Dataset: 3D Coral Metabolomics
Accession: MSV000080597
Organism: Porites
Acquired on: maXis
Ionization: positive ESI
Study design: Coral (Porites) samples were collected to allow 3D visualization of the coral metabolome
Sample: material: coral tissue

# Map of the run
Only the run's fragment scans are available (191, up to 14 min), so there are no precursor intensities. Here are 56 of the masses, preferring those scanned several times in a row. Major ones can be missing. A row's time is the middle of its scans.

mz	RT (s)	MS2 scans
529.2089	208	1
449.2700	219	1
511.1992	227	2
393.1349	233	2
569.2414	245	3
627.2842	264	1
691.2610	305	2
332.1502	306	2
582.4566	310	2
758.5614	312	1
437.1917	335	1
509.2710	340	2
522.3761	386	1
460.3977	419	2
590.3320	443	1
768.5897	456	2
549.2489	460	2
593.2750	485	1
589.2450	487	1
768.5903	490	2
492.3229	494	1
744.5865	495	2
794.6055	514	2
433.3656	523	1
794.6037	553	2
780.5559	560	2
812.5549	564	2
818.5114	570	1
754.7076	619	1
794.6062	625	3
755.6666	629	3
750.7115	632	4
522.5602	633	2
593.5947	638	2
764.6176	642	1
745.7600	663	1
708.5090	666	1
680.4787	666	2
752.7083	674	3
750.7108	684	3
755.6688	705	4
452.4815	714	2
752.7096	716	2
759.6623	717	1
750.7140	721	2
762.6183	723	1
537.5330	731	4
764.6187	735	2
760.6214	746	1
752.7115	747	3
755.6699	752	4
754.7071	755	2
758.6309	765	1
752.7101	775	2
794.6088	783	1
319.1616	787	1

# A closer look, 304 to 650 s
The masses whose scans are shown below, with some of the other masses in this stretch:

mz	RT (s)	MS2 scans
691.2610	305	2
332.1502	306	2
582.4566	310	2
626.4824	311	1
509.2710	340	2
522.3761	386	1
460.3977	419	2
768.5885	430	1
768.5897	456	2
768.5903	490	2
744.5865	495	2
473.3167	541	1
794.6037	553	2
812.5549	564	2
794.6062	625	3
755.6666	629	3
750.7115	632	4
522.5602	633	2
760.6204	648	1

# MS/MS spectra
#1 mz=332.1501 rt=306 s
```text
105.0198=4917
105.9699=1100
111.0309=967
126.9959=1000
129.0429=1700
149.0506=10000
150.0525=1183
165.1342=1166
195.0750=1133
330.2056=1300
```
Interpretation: Best ion formula, uncertain: C18H22NO5+. A better scan would help confirm this. Much of the strong signal is not assigned to this ion.

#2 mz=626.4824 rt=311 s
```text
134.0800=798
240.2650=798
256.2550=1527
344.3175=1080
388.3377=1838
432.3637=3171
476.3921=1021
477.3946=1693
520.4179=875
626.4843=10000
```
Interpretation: Fragments with one fitting formula: 134.0800 C5H12NO3+.

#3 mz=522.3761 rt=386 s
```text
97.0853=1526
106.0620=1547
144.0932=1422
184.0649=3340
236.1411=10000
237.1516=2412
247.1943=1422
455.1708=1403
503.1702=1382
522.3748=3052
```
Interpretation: Best ion formula, uncertain: C30H52NO6+. A better scan would help confirm this.

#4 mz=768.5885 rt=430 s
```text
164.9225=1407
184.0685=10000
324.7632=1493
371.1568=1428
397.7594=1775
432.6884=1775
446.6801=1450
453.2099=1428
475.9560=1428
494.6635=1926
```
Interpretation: Best ion formula, uncertain: C44H83NO7P+. Much of the strong signal is not assigned to this ion.

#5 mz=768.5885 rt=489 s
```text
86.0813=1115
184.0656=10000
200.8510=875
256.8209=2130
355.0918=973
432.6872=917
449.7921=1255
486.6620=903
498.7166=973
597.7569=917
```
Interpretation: A weak lead: PC 36:2, C44H84NO8P, [M+H-H2O]+.

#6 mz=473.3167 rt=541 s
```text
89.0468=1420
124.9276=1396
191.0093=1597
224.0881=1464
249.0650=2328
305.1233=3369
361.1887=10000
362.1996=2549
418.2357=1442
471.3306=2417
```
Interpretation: Best ion formula, uncertain: C31H41N2O2+. Much of the strong signal is not assigned to this ion.

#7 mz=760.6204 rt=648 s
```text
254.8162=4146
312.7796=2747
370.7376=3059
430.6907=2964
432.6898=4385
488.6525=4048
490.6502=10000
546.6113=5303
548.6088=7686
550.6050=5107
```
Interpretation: Best ion formula, uncertain: C43H87NO7P+. Much of the strong signal is not assigned to this ion.

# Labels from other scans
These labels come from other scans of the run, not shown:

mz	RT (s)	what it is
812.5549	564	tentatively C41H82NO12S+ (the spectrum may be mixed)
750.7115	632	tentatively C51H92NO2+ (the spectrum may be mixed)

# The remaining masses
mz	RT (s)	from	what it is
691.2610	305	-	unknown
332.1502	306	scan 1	tentatively C18H22NO5+ (the spectrum may be mixed)
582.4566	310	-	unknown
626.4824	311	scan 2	unknown
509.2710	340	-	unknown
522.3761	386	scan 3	tentatively C30H52NO6+
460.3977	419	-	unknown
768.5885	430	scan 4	tentatively C44H83NO7P+ (the spectrum may be mixed)
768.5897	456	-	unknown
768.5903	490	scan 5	tentatively PC 36:2, C44H84NO8P [M+H-H2O]+
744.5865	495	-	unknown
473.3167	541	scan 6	tentatively C31H41N2O2+ (the spectrum may be mixed)
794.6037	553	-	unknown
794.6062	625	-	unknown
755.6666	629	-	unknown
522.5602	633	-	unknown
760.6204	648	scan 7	tentatively C43H87NO7P+ (the spectrum may be mixed)